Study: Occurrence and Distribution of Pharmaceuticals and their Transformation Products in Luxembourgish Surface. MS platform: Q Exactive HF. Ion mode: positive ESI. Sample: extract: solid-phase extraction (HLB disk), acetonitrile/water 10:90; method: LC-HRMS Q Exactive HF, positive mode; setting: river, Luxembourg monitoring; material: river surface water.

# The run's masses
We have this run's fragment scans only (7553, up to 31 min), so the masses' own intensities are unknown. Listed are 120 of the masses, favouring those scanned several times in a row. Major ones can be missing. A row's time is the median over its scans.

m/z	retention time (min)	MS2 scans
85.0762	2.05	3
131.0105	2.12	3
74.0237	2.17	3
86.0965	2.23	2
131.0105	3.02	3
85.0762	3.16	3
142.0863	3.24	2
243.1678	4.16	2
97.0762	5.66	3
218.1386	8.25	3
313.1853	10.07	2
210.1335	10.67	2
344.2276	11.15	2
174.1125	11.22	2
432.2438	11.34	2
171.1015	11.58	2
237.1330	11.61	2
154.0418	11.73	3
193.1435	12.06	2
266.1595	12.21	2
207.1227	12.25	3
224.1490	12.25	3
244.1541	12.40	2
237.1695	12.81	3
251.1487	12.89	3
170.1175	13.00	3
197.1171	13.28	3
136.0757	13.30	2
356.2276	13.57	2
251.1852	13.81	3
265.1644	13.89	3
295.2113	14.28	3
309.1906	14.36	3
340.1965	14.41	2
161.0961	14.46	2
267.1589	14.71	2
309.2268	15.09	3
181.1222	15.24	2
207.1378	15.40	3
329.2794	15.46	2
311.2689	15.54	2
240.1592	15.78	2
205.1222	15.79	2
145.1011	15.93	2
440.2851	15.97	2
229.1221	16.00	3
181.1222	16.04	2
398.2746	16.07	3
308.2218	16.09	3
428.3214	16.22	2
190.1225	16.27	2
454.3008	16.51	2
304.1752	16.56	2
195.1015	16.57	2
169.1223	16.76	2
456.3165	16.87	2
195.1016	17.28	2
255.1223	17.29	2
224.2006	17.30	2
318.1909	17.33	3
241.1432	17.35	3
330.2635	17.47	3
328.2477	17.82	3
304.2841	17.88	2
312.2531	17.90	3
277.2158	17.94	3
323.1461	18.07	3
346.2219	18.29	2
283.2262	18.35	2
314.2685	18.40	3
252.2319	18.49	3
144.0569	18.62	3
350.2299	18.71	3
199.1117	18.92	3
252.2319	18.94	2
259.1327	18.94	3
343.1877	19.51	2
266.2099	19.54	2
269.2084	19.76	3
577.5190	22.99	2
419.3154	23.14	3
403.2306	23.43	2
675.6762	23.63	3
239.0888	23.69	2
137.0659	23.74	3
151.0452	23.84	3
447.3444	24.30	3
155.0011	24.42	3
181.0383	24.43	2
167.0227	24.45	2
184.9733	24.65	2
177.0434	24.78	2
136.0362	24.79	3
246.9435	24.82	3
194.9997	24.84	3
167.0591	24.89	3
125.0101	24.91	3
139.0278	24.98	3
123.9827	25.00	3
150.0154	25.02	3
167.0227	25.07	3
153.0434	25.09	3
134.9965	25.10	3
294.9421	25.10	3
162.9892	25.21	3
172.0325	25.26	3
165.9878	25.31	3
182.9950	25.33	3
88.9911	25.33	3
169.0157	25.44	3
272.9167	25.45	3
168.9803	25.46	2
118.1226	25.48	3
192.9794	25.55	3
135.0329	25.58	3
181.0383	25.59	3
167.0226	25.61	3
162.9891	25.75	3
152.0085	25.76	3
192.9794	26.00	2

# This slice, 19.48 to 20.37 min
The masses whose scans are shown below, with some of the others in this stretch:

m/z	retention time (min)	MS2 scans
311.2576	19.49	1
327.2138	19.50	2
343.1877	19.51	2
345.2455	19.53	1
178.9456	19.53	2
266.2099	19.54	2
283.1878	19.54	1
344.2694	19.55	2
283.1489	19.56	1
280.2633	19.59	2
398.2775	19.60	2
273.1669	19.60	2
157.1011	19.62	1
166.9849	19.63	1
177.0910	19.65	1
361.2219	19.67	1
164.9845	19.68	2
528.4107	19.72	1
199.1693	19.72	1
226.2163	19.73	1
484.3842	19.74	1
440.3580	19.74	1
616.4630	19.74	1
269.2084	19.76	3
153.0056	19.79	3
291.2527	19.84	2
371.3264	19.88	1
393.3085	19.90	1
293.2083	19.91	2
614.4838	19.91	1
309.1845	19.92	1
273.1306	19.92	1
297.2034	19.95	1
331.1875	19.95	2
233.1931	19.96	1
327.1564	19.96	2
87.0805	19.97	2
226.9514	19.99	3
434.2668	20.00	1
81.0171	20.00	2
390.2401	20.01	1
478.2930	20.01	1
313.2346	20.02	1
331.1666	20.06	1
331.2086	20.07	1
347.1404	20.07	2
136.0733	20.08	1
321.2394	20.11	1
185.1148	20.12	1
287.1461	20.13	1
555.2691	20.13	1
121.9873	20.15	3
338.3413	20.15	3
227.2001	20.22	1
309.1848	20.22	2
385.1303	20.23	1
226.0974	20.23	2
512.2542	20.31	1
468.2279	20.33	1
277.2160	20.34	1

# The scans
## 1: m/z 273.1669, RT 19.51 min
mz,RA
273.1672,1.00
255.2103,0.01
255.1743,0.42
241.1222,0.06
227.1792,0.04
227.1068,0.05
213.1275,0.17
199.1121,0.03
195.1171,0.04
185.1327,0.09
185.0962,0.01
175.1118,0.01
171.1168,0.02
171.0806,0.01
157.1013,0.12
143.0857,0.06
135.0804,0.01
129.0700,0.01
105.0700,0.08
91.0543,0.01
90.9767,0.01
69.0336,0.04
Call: Fragments with one fitting formula: 171.1168 C13H15+, 157.1013 C12H13+, 143.0857 C11H11+, 105.0700 C8H9+, 69.0336 C4H5O+.

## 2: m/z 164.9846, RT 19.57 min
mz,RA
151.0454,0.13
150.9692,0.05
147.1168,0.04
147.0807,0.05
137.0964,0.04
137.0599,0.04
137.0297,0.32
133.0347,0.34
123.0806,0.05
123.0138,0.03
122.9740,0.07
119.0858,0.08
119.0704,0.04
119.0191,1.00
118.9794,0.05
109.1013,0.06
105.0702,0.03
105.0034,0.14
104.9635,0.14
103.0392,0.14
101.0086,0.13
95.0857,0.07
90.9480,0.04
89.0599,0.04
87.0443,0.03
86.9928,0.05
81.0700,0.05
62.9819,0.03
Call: Neutral losses: C2H4O2 to 104.9635.

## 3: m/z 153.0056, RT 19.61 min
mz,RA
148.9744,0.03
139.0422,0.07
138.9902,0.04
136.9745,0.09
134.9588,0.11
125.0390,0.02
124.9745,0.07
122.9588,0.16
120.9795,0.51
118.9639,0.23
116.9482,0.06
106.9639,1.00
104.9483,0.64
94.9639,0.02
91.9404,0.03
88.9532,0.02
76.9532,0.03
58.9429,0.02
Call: Likely inorganic or metal-containing ion.

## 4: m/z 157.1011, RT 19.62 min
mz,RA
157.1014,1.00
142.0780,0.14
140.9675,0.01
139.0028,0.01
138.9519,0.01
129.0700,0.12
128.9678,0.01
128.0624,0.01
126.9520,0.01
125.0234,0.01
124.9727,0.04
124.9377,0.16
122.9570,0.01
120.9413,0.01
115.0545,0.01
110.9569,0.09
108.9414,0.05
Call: Best ion formula, uncertain: C12H13+. Possibly formed in the source.

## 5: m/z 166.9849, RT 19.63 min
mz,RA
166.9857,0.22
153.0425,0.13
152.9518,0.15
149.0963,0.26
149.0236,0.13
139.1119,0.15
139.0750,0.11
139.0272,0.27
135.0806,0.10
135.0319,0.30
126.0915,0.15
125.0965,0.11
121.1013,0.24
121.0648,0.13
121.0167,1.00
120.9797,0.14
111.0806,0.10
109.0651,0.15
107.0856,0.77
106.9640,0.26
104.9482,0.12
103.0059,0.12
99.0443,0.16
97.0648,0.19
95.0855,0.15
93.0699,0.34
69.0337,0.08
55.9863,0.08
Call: Likely inorganic or metal-containing ion. A better scan would help confirm this.

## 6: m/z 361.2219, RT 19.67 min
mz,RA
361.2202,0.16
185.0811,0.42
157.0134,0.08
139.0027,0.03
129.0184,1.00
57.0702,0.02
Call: Putatively Tributyl citrate (C18H32O7, [M+H]+): CCCCOC(=O)CC(O)(CC(=O)OCCCC)C(=O)OCCCC. Class: Organic acids and derivatives > Carboxylic acids and derivatives.
Peak formulas, by exact mass: m/z 361.2202 C18H33O7+ precursor | m/z 185.0811 C9H13O4+ (loss of C9H20O3) | m/z 157.0134 C6H5O5+ | m/z 129.0184 C5H5O4+ | m/z 57.0702 C4H9+ (*CCCC)

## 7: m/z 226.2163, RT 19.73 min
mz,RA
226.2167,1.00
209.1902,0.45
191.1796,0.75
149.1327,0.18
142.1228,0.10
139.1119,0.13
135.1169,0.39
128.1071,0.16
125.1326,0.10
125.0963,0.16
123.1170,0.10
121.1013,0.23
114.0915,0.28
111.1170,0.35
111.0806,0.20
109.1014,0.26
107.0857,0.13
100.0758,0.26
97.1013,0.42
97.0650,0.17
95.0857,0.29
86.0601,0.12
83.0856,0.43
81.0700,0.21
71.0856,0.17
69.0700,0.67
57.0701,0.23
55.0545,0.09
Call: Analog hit: FA 18:1 amide | [M+H]+ | delta -56.0626 | -C4H8. Likely C14H27NO, observed as [M+H]+. Likely change: C4H8 fewer (shorter chain).
Peak formulas, by exact mass: m/z 226.2167 C14H28NO+ precursor | m/z 209.1902 C14H25O+ (loss of NH3) | m/z 191.1796 C14H23+ (loss of H2O + NH3) | m/z 149.1327 C11H17+ | m/z 142.1228 C8H16NO+ (loss of C6H12) | m/z 139.1119 C9H15O+ (loss of C5H13N) | m/z 128.1071 C7H14NO+ (loss of C7H14) | m/z 125.1326 C9H17+ (loss of C5H11NO) | m/z 125.0963 C8H13O+ (loss of C6H15N) | m/z 123.1170 C9H15+ (loss of C5H13NO) | m/z 121.1013 C9H13+ | m/z 114.0915 C6H12NO+ (loss of C8H16) | m/z 111.1170 C8H15+ (loss of C6H13NO) | m/z 111.0806 C7H11O+ (loss of C7H17N) | m/z 109.1014 C8H13+ (loss of C6H15NO) | m/z 107.0857 C8H11+ | m/z 100.0758 C5H10NO+ (loss of C9H18) | m/z 97.1013 C7H13+ (loss of C7H15NO) | m/z 97.0650 C6H9O+ (loss of C8H19N) | m/z 95.0857 C7H11+ (loss of C7H17NO) | m/z 86.0601 C4H8NO+ (loss of C10H20) | m/z 83.0856 C6H11+ (loss of C8H17NO) | m/z 81.0700 C6H9+ (loss of C8H19NO) | m/z 71.0856 C5H11+ (loss of C9H17NO) | m/z 69.0700 C5H9+ (loss of C9H19NO) | m/z 57.0701 C4H9+ (loss of C10H19NO) | m/z 55.0545 C4H7+ (loss of C10H21NO)

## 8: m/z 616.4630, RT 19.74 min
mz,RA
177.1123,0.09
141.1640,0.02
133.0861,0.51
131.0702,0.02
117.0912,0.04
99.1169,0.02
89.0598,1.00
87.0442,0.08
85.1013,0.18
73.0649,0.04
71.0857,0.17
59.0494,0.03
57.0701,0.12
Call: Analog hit: Polidocanol | CCCCCCCCCCCCOCCOCCOCCOCCOCCOCCOCCOCCOCCO | [M+NH4]+ | delta +15.9949 | +O. So [M+NH4]+ of C30H62O11. Reads as an extra oxygen (hydroxylated or oxidized form). The link is tentative.
Peak formulas, by exact mass: m/z 177.1123 C8H17O4+ | m/z 133.0861 C6H13O3+ | m/z 131.0702 C6H11O3+ | m/z 117.0912 C6H13O2+ | m/z 99.1169 C7H15+ | m/z 89.0598 C4H9O2+ | m/z 87.0442 C4H7O2+ | m/z 85.1013 C6H13+ | m/z 73.0649 C4H9O+ | m/z 71.0857 C5H11+ | m/z 59.0494 C3H7O+ | m/z 57.0701 C4H9+

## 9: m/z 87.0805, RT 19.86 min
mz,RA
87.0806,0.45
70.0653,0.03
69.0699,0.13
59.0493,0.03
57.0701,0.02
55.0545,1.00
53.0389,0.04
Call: Likely formula C5H10O ([M+H]+, ion C5H11O+). Likely class: Organooxygen compounds.
Ranked candidates for C5H10O [M+H]+: Pentanal, CCCCC=O 0.06 | 2-Pentanone, CCCC(C)=O 0.05 | Isovaleraldehyde, CC(C)CC=O 0.05 | not listed 0.84
Peak formulas, by exact mass: m/z 87.0806 C5H11O+ precursor | m/z 69.0699 C5H9+ (loss of H2O) | m/z 55.0545 C4H7+ (loss of CH4O)

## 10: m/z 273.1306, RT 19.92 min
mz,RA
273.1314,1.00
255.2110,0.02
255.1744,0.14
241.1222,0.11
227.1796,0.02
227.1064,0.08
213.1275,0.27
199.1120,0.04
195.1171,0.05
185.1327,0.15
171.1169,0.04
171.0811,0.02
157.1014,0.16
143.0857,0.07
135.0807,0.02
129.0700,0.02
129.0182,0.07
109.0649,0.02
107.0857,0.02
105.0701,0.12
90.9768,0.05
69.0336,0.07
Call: Fragments with one fitting formula: 171.1169 C13H15+, 157.1014 C12H13+, 143.0857 C11H11+, 135.0807 C9H11O+, 129.0700 C10H9+, 109.0649 C7H9O+, 107.0857 C8H11+, 105.0701 C8H9+, 69.0336 C4H5O+.

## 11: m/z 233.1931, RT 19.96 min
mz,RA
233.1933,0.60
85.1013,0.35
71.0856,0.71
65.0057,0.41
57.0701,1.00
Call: Likely formula C13H28OS ([M+H]+, ion C13H29OS+).
Ranked candidates for C13H28OS [M+H]+: 1-methylsulfinyldodecane, CCCCCCCCCCCCS(C)=O 0.47 | not listed 0.53
Peak formulas, by exact mass: m/z 233.1933 C13H29OS+ precursor | m/z 85.1013 C6H13+ (loss of C7H16OS) | m/z 71.0856 C5H11+ (loss of C8H18OS) | m/z 65.0057 CH5OS+ (loss of C12H24) | m/z 57.0701 C4H9+ (loss of C9H20OS)

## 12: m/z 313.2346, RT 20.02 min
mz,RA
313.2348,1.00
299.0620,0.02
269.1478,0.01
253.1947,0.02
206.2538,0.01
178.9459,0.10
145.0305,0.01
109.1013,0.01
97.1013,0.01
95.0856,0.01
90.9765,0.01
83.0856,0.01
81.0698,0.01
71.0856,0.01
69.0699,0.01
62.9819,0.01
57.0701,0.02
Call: Best ion formula, uncertain: C16H34NaO4+. This ion alone may not settle the call.

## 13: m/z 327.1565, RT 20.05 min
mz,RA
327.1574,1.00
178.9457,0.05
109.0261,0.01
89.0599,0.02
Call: The ion is C18H24NaO4+.

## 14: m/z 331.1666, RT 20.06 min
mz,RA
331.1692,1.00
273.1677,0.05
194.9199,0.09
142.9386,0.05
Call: The ion is C21H24NaO2+. This ion alone may not settle the call.

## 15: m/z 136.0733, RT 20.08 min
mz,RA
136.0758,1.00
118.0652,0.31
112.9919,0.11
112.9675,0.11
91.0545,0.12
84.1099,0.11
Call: Best ion formula, uncertain: C6H11NNaO+. This ion alone may not settle the call.

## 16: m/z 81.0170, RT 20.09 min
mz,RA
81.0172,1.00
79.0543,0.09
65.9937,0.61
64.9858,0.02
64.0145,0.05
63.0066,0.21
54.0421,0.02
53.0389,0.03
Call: Neutral losses: H2O to 63.0066.

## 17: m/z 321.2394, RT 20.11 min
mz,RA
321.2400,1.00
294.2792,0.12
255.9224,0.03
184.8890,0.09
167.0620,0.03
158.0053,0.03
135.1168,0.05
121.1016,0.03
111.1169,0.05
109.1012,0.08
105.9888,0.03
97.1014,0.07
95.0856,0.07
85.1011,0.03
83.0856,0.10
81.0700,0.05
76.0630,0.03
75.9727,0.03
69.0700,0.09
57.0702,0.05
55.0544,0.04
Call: Fragments with one fitting formula: 121.1016 C9H13+, 111.1169 C8H15+, 109.1012 C8H13+, 97.1014 C7H13+, 95.0856 C7H11+, 85.1011 C6H13+, 83.0856 C6H11+, 81.0700 C6H9+, 69.0700 C5H9+, 57.0702 C4H9+, 55.0544 C4H7+.

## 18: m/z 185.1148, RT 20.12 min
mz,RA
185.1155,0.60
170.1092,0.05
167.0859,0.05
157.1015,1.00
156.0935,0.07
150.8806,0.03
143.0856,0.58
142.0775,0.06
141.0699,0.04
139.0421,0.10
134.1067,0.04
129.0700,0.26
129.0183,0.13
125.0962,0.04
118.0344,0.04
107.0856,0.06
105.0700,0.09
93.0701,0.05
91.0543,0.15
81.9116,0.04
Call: Unknown.

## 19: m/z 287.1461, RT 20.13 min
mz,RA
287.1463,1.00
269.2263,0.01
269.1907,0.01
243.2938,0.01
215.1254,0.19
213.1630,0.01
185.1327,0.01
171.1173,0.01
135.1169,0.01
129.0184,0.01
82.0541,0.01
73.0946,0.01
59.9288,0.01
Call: Best ion formula, uncertain: C12H24NaO6+.
Peak formulas, by exact mass: m/z 287.1463 C12H24NaO6+ precursor | m/z 215.1254 C9H20NaO4+ (loss of C3H4O2)

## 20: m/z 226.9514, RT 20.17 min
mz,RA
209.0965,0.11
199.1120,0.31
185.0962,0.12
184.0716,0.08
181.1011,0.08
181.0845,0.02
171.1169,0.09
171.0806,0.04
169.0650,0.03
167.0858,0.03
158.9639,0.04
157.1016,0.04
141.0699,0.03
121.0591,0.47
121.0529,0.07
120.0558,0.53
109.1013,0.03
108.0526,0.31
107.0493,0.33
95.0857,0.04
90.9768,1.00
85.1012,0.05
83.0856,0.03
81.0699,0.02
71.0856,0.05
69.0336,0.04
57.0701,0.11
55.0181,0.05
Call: Likely salt cluster ion. A better scan would help confirm this.

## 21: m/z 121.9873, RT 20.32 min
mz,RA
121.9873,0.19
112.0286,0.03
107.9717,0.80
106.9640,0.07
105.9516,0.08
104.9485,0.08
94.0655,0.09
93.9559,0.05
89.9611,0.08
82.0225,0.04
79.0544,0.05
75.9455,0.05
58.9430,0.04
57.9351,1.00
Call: Likely inorganic or metal-containing ion.

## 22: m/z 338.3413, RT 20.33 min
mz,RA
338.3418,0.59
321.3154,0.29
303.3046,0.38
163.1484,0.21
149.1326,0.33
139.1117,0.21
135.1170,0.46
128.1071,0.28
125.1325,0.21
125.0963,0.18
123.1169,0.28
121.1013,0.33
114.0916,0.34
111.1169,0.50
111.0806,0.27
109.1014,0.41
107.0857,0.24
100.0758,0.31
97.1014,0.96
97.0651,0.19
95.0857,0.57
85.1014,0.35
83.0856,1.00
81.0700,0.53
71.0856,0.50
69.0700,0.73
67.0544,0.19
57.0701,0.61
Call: Likely formula C22H43NO ([M+H]+, ion C22H44NO+). Likely class: Fatty Acyls.
Peak formulas, by exact mass: m/z 338.3418 C22H44NO+ precursor | m/z 321.3154 C22H41O+ (loss of NH3) | m/z 303.3046 C22H39+ (loss of H2O + NH3) | m/z 163.1484 C12H19+ | m/z 149.1326 C11H17+ | m/z 139.1117 C9H15O+ (loss of C13H29N) | m/z 135.1170 C10H15+ | m/z 128.1071 C7H14NO+ | m/z 125.1325 C9H17+ | m/z 125.0963 C8H13O+ | m/z 123.1169 C9H15+ | m/z 121.1013 C9H13+ | m/z 114.0916 C6H12NO+ | m/z 111.1169 C8H15+ | m/z 111.0806 C7H11O+ | m/z 109.1014 C8H13+ | m/z 107.0857 C8H11+ | m/z 100.0758 C5H10NO+ | m/z 97.1014 C7H13+ | m/z 97.0651 C6H9O+ | m/z 95.0857 C7H11+ | m/z 85.1014 C6H13+ | m/z 83.0856 C6H11+ | m/z 81.0700 C6H9+ | m/z 71.0856 C5H11+ | m/z 69.0700 C5H9+ | m/z 67.0544 C5H7+ | m/z 57.0701 C4H9+

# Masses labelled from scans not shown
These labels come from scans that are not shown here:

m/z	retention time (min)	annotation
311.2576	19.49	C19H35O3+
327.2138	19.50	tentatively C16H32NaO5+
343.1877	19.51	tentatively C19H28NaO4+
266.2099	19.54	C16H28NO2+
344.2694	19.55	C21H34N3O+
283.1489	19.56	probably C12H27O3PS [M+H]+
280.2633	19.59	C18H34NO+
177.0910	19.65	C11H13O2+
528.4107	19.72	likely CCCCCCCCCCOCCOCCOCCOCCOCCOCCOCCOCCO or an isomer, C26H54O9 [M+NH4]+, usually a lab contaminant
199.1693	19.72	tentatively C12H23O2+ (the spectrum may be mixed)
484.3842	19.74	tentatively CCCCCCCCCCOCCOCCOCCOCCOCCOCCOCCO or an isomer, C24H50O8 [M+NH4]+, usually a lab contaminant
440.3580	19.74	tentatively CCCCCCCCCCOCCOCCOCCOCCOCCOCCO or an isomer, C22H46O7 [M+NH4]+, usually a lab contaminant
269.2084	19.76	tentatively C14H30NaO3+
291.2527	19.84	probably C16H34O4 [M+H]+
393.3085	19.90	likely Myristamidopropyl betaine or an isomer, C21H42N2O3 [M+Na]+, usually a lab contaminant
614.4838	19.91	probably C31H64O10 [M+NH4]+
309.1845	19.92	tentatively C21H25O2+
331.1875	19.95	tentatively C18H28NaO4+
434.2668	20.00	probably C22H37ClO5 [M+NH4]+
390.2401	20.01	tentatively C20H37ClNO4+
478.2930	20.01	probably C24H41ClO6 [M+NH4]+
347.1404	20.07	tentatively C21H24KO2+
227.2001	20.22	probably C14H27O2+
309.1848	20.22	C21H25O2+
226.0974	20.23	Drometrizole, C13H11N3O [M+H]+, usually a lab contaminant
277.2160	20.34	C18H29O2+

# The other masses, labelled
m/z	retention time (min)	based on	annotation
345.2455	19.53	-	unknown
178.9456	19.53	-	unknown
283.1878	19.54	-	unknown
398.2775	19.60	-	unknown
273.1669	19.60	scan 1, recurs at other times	unknown (perhaps background, or a peak's tail)
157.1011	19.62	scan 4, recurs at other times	tentatively C12H13+ (perhaps background, or a peak's tail)
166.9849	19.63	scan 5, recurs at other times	probably an inorganic or metal-containing ion (perhaps background, or a peak's tail)
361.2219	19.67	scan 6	putatively Tributyl citrate, C18H32O7 [M+H]+, usually a lab contaminant
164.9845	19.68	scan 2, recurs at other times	unknown (perhaps background, or a peak's tail)
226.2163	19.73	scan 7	probably C14H27NO [M+H]+
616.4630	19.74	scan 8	probably C30H62O11 [M+NH4]+, in a PEG-type series, so probably a contaminant
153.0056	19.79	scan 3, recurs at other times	probably an inorganic or metal-containing ion (perhaps background, or a peak's tail)
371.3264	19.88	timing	probably [M+H]+ of the molecule that gives 393.3085 (likely Myristamidopropyl betaine or an isomer), usually a lab contaminant
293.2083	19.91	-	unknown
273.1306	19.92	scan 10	unknown
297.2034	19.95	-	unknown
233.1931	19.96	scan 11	probably C13H28OS [M+H]+
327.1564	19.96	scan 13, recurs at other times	probably C18H24NaO4+ (perhaps background, or a peak's tail)
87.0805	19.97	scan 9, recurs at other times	probably C5H10O [M+H]+ (perhaps background, or a peak's tail)
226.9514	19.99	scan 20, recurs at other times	probably a salt cluster ion (perhaps background, or a peak's tail)
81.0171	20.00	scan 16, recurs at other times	unknown (perhaps background, or a peak's tail)
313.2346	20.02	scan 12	tentatively C16H34NaO4+
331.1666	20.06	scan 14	probably C21H24NaO2+
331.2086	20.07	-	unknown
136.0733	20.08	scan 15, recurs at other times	tentatively C6H11NNaO+ (perhaps background, or a peak's tail)
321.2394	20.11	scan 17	unknown
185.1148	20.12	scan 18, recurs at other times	unknown (perhaps background, or a peak's tail)
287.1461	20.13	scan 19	tentatively C12H24NaO6+
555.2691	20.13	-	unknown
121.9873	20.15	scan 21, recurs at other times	probably an inorganic or metal-containing ion (perhaps background, or a peak's tail)
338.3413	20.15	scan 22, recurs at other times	probably C22H43NO [M+H]+ (perhaps background, or a peak's tail)
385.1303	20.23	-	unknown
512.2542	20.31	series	probably a PEG-type polymer or detergent, one of a series 44.026 Da apart in neutral mass
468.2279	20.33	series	probably a PEG-type polymer or detergent, one of a series 44.026 Da apart in neutral mass

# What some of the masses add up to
- At 19.90 min, 2 masses probably come from one molecule, likely Myristamidopropyl betaine or an isomer (C21H42N2O3), usually a lab contaminant: 393.3085 [M+Na]+ and 371.3264 [M+H]+.